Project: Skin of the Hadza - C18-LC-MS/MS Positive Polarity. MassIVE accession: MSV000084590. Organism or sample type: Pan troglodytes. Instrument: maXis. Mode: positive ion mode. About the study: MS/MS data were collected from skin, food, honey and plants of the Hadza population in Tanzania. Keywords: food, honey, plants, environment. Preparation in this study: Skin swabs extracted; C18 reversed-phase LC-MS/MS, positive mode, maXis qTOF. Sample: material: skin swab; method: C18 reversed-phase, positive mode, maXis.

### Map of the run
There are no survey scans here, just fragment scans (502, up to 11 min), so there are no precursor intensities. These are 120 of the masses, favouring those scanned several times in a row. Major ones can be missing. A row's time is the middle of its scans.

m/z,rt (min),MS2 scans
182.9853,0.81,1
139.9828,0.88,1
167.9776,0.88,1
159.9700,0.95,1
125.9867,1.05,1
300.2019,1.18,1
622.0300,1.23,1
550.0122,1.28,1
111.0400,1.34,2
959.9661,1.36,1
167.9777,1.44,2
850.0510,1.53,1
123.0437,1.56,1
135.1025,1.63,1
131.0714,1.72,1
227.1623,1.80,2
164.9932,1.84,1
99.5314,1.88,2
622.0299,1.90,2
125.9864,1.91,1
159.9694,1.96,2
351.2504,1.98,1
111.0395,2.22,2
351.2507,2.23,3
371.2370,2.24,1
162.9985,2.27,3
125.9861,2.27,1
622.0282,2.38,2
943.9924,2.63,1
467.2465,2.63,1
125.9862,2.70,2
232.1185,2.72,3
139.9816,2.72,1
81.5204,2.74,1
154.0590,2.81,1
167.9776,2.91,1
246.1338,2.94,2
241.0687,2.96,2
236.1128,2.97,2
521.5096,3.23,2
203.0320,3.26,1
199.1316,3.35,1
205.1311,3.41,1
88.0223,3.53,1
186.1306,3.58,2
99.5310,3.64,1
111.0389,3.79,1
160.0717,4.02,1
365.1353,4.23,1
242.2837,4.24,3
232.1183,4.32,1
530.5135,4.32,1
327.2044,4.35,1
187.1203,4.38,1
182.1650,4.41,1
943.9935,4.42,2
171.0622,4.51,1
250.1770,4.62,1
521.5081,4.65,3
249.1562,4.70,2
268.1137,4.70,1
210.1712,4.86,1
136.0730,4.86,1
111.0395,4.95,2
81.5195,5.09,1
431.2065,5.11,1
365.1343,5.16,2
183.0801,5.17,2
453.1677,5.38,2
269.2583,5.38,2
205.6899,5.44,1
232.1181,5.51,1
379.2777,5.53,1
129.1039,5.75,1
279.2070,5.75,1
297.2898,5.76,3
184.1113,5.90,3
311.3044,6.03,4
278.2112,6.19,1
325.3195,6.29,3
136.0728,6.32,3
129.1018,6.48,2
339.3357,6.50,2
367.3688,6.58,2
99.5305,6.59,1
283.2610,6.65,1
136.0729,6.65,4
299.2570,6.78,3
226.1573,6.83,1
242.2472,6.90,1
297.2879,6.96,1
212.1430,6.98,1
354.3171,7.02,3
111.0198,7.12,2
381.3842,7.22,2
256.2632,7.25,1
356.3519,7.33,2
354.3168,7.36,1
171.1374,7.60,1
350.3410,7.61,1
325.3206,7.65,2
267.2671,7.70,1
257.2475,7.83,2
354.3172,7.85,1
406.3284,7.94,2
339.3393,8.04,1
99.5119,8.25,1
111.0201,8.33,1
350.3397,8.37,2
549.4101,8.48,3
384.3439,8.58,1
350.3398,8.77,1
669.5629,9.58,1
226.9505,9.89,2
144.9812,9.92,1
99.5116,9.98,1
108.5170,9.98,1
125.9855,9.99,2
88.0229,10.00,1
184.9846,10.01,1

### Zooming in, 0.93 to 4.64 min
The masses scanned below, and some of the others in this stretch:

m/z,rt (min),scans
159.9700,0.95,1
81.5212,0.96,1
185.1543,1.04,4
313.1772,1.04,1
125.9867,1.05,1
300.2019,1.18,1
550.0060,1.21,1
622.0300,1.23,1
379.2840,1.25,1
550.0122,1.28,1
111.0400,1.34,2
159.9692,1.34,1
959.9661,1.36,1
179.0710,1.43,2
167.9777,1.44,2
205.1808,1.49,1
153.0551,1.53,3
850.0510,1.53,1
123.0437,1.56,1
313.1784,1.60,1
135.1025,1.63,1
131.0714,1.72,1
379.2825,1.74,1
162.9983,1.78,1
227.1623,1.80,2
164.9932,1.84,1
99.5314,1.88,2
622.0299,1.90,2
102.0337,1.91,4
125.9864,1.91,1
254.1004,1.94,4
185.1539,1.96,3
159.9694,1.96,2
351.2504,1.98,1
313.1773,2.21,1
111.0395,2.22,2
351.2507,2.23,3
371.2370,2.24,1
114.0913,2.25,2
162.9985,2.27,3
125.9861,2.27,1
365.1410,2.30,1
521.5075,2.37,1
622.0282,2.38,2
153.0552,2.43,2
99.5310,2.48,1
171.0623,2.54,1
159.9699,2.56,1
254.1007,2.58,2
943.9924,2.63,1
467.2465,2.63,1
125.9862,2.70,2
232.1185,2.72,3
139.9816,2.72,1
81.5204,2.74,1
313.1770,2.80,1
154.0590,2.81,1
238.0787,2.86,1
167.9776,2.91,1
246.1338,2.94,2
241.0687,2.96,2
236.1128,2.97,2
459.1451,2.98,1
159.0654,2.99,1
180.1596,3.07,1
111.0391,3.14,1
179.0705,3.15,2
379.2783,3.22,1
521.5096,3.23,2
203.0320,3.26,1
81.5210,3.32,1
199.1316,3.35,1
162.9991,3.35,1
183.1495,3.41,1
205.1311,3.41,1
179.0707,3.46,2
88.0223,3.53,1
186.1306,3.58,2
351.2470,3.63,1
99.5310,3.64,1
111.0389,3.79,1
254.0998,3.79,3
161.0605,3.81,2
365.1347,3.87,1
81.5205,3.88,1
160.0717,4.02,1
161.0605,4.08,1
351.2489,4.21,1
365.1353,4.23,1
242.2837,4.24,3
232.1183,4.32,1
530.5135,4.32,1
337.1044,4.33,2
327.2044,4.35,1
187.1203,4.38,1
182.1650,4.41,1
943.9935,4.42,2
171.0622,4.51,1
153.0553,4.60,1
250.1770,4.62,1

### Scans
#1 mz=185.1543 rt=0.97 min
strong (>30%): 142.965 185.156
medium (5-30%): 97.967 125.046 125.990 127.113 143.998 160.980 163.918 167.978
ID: Ion formula probably C11H21O2+. Some main peaks are unassigned, so the spectrum may be mixed.

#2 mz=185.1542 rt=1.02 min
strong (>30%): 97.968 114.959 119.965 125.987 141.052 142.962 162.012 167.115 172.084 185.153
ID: Ion formula probably C11H21O2+. Some main peaks are unassigned, so the spectrum may be mixed.

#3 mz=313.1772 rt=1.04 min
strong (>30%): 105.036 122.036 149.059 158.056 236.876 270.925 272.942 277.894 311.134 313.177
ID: Ion formula probably C18H26NaO3+. This ion alone may not settle the call. Some main peaks are unassigned, so the spectrum may be mixed.

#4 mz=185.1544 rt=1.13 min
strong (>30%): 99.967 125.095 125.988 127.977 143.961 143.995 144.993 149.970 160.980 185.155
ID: Ion formula probably C11H21O2+. Some main peaks are unassigned, so the spectrum may be mixed.

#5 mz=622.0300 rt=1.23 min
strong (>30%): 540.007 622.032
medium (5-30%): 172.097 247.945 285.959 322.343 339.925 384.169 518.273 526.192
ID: No confident formula. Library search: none.

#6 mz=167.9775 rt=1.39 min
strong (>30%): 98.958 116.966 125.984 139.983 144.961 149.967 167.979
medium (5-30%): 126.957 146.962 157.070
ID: Precursor loses H2O to 149.967, CO to 139.983. No confident formula. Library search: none.

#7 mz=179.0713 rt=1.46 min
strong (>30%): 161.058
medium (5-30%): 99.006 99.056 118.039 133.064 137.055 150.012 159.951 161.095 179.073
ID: C10H11O3+; most likely C10H10O3 as [M+H]+. No structure assigned.

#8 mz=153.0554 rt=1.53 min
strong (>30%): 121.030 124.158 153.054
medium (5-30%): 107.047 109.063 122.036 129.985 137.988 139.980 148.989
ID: C8H9O3+; most likely C8H8O3 as [M+H]+. No structure assigned.

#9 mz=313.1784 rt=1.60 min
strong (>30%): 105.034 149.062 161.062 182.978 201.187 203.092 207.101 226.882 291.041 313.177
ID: The ion is C18H26NaO3+. This ion alone may not settle the call. Some main peaks are unassigned, so the spectrum may be mixed.

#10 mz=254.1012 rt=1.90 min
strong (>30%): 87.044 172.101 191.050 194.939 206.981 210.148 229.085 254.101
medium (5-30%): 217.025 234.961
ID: Ion formula probably C10H17NNaO5+. This ion alone may not settle the call. Some main peaks are unassigned, so the spectrum may be mixed.

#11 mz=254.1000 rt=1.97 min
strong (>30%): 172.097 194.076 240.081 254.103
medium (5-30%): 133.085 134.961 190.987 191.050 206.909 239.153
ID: Ion formula probably C10H17NNaO5+. This ion alone may not settle the call. Some main peaks are unassigned, so the spectrum may be mixed.

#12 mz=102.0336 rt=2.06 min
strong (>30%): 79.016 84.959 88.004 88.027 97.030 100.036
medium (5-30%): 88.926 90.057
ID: No confident formula. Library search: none.

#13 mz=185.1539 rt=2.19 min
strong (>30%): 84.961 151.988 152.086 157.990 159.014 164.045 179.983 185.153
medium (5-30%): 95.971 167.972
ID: Ion formula probably C11H21O2+. Some main peaks are unassigned, so the spectrum may be mixed.

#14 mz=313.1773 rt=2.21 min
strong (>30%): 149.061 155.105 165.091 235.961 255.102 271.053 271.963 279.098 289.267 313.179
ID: Ion formula probably C18H26NaO3+. This ion alone may not settle the call. Some main peaks are unassigned, so the spectrum may be mixed.

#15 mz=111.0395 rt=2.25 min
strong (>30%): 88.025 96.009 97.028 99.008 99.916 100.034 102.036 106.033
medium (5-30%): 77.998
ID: No confident formula. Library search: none.

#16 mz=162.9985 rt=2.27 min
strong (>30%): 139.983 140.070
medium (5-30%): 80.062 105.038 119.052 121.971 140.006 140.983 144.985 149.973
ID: Likely inorganic or metal-containing ion. A better scan would help confirm this.

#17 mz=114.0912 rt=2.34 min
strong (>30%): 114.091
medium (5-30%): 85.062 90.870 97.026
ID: Ion formula probably C6H12NO+.

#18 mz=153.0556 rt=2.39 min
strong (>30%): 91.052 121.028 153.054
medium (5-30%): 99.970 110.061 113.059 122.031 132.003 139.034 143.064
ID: Ion formula probably C8H9O3+.

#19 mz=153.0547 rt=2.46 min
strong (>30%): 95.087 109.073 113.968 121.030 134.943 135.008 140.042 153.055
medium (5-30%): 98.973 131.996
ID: C8H9O3+; most likely C8H8O3 as [M+H]+. No structure assigned. Some main peaks are unassigned, so the spectrum may be mixed.

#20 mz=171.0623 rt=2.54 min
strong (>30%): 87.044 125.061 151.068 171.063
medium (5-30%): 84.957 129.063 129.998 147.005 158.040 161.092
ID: Low-mass fragments fit 87.044 C4H7O2+. No confident formula. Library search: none.

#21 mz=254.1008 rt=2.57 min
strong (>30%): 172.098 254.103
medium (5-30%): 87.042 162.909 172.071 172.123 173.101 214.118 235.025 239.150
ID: Ion formula probably C10H17NNaO5+.
Ranked candidates for C10H17NO5 [M+Na]+: 2-[acetyl(2-acetyloxyethyl)amino]ethyl acetate, CC(=O)OCCN(CCOC(C)=O)C(C)=O: 38%; something else: 62%
Fragment ions: 172.098 C8H14NO3+ loss of C2H3NaO2; 254.103 C10H17NNaO5+ (precursor)

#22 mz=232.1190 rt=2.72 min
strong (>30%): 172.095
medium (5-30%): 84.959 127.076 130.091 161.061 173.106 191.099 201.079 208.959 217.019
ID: The ion is C10H18NO5+. A better scan would help confirm this.

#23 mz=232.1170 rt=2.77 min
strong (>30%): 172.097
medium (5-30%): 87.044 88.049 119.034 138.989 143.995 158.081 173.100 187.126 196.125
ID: Ion formula probably C10H18NO5+. A better scan would help confirm this.
Fragment ions: 87.044 C4H7O2+; 119.034 C4H7O4+; 158.081 C7H12NO3+ loss of C3H6O2; 172.097 C8H14NO3+ loss of C2H4O2

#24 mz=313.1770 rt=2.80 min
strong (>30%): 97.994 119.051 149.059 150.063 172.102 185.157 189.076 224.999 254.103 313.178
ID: Ion formula probably C18H26NaO3+. This ion alone may not settle the call. Some main peaks are unassigned, so the spectrum may be mixed.

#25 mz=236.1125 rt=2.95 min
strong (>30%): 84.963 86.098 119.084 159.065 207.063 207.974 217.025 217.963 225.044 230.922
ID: Ion formula probably C9H18NO6+. A better scan would help confirm this. Some main peaks are unassigned, so the spectrum may be mixed.

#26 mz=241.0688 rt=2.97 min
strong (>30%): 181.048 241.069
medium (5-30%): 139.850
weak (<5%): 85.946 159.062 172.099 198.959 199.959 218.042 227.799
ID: Tentatively triacetin, CC(=O)OCC(COC(C)=O)OC(C)=O (C9H14O6, [M+Na]+).
Ranked candidates for C9H14O6 [M+Na]+: triacetin, CC(=O)OCC(COC(C)=O)OC(C)=O: 56%; dimethyl 3-acetyloxypentanedioate, COC(=O)CC(CC(=O)OC)OC(C)=O: 3%; something else: 41%
Fragment ions: 159.062 C5H12NaO4+ loss of C4H2O2; 181.048 C7H10NaO4+ loss of C2H4O2; 241.069 C9H14NaO6+ (precursor)

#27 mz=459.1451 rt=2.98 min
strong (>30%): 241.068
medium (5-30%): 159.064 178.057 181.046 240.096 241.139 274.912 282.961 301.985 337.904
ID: Appears at about the same time as scan 26, and together they fit one molecule, C9H14O6, as [M+Na]+ there and [2M+Na]+ here. So this ion is probably C18H28NaO12+.

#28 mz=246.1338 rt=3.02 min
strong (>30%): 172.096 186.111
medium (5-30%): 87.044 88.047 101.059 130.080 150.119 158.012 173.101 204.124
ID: C11H20NO5+; most likely C11H19NO5 as [M+H]+. No structure assigned.

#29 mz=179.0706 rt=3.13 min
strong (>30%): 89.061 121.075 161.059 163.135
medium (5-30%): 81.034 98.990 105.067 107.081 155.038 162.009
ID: C10H11O3+; most likely C10H10O3 as [M+H]+. No structure assigned. Some main peaks are unassigned, so the spectrum may be mixed.

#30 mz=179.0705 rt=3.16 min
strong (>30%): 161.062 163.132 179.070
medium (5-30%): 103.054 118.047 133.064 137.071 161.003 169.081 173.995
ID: The ion is C10H11O3+. Some main peaks are unassigned, so the spectrum may be mixed.

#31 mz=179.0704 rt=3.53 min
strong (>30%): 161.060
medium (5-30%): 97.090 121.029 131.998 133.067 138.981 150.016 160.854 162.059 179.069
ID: C10H11O3+; most likely C10H10O3 as [M+H]+. No structure assigned.

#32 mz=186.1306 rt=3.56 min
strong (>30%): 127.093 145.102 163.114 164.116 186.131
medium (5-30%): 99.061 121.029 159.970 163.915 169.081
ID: No confident formula. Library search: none.

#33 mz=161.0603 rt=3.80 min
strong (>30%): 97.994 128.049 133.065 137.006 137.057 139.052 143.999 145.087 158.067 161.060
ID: Ion formula probably C10H9O2+. This ion alone may not settle the call. Some main peaks are unassigned, so the spectrum may be mixed.

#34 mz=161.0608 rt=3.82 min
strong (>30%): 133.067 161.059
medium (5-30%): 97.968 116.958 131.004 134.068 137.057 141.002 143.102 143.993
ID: Ion formula probably C10H9O2+. This ion alone may not settle the call. Some main peaks are unassigned, so the spectrum may be mixed.

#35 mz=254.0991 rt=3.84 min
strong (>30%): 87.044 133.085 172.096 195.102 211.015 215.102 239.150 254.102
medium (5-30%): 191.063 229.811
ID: Ion formula probably C10H17NNaO5+. This ion alone may not settle the call. Some main peaks are unassigned, so the spectrum may be mixed.

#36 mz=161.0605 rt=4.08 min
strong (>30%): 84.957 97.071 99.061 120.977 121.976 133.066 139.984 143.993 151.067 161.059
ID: Ion formula probably C10H9O2+. This ion alone may not settle the call. Some main peaks are unassigned, so the spectrum may be mixed.

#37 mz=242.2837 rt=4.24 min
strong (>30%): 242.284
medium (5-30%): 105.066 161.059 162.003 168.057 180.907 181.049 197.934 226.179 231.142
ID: Ion formula probably C16H36N+. A better scan would help confirm this. Some main peaks are unassigned, so the spectrum may be mixed.

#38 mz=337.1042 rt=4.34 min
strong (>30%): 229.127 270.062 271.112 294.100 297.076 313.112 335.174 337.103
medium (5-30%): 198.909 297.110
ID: Precursor loses HNCO to 294.100. No confident formula. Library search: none.

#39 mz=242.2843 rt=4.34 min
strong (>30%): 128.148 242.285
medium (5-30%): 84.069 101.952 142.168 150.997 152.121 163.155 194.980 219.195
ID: Ion formula probably C16H36N+. Some main peaks are unassigned, so the spectrum may be mixed.

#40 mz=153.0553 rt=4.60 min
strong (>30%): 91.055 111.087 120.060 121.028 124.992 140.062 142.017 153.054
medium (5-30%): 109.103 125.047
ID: Ion formula probably C8H9O3+. Some main peaks are unassigned, so the spectrum may be mixed.

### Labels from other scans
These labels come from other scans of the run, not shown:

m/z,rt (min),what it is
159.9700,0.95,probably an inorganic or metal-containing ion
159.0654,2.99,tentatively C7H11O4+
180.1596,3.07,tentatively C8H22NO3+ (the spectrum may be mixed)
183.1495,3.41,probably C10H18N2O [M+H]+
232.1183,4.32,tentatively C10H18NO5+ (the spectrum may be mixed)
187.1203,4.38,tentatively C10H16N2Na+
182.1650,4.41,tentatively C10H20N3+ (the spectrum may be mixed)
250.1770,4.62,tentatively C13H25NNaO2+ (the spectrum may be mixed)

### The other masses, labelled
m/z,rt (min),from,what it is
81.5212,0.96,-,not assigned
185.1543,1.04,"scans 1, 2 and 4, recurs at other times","tentatively C11H21O2+ (the spectrum may be mixed) (perhaps background, or a peak's tail)"
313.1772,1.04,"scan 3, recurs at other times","tentatively C18H26NaO3+ (the spectrum may be mixed) (perhaps background, or a peak's tail)"
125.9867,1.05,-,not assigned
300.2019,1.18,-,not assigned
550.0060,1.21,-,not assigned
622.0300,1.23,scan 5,not assigned
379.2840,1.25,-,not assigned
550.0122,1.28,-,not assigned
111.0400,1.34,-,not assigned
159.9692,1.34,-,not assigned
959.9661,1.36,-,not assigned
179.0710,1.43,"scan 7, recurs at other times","probably C10H10O3 [M+H]+ (perhaps background, or a peak's tail)"
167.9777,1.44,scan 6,not assigned
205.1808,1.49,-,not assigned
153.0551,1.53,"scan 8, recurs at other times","probably C8H8O3 [M+H]+ (perhaps background, or a peak's tail)"
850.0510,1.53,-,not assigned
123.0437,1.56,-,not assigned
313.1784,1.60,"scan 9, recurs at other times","probably C18H26NaO3+ (the spectrum may be mixed) (perhaps background, or a peak's tail)"
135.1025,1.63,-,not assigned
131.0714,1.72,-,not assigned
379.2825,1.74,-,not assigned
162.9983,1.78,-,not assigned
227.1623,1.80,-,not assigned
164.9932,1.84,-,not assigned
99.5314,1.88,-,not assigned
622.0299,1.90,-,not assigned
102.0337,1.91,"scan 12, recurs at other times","not assigned (perhaps background, or a peak's tail)"
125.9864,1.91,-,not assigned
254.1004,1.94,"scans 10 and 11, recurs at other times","tentatively C10H17NNaO5+ (the spectrum may be mixed) (perhaps background, or a peak's tail)"
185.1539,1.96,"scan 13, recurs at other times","tentatively C11H21O2+ (the spectrum may be mixed) (perhaps background, or a peak's tail)"
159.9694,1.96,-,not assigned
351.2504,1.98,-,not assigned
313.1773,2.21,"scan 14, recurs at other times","tentatively C18H26NaO3+ (the spectrum may be mixed) (perhaps background, or a peak's tail)"
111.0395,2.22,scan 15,not assigned
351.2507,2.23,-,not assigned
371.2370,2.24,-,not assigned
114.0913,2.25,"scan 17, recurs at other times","tentatively C6H12NO+ (perhaps background, or a peak's tail)"
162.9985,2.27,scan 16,probably an inorganic or metal-containing ion
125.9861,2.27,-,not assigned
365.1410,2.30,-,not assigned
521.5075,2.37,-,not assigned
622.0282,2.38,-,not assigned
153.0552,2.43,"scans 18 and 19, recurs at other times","probably C8H8O3 [M+H]+ (the spectrum may be mixed) (perhaps background, or a peak's tail)"
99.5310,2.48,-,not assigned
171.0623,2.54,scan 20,not assigned
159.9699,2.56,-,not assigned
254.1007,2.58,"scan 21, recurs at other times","tentatively C10H17NNaO5+ (perhaps background, or a peak's tail)"
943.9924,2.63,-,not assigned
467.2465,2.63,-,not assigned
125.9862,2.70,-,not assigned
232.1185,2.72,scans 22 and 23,probably C10H18NO5+
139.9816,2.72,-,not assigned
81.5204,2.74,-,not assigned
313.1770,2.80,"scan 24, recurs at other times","tentatively C18H26NaO3+ (the spectrum may be mixed) (perhaps background, or a peak's tail)"
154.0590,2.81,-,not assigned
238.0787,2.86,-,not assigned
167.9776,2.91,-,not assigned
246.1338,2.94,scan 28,probably C11H19NO5 [M+H]+
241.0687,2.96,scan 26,"tentatively triacetin, C9H14O6 [M+Na]+"
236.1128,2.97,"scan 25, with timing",probably [M+NH4]+ of the molecule that gives 241.0687 (tentatively triacetin)
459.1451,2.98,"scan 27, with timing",probably [2M+Na]+ of the molecule that gives 241.0687 (tentatively triacetin)
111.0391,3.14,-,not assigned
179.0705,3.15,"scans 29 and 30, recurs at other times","probably C10H10O3 [M+H]+ (the spectrum may be mixed) (perhaps background, or a peak's tail)"
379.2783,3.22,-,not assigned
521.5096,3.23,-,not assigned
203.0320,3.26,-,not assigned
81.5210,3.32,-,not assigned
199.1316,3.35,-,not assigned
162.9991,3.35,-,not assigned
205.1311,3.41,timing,probably [M+Na]+ of the molecule that gives 183.1495 (C10H18N2O)
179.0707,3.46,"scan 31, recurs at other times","probably C10H10O3 [M+H]+ (perhaps background, or a peak's tail)"
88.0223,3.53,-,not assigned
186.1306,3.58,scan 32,not assigned
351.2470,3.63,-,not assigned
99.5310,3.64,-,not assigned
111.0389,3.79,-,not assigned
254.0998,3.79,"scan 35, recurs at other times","tentatively C10H17NNaO5+ (the spectrum may be mixed) (perhaps background, or a peak's tail)"
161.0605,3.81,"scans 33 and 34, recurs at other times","tentatively C10H9O2+ (the spectrum may be mixed) (perhaps background, or a peak's tail)"
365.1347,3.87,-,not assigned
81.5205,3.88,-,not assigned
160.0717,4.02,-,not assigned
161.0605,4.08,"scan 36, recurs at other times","tentatively C10H9O2+ (the spectrum may be mixed) (perhaps background, or a peak's tail)"
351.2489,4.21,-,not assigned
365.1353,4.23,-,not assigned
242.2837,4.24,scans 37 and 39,tentatively C16H36N+ (the spectrum may be mixed)
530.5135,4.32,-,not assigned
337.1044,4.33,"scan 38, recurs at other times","not assigned (perhaps background, or a peak's tail)"
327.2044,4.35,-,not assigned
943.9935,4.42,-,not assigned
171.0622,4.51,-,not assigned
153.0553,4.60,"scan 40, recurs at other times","tentatively C8H9O3+ (the spectrum may be mixed) (perhaps background, or a peak's tail)"

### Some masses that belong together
- At 2.96 min, 3 masses probably come from one molecule, tentatively triacetin (C9H14O6): 241.0687 [M+Na]+, 236.1128 [M+NH4]+ and 459.1451 [2M+Na]+.
- At 3.41 min, 2 masses probably come from one molecule, C10H18N2O: 183.1495 [M+H]+ and 205.1311 [M+Na]+.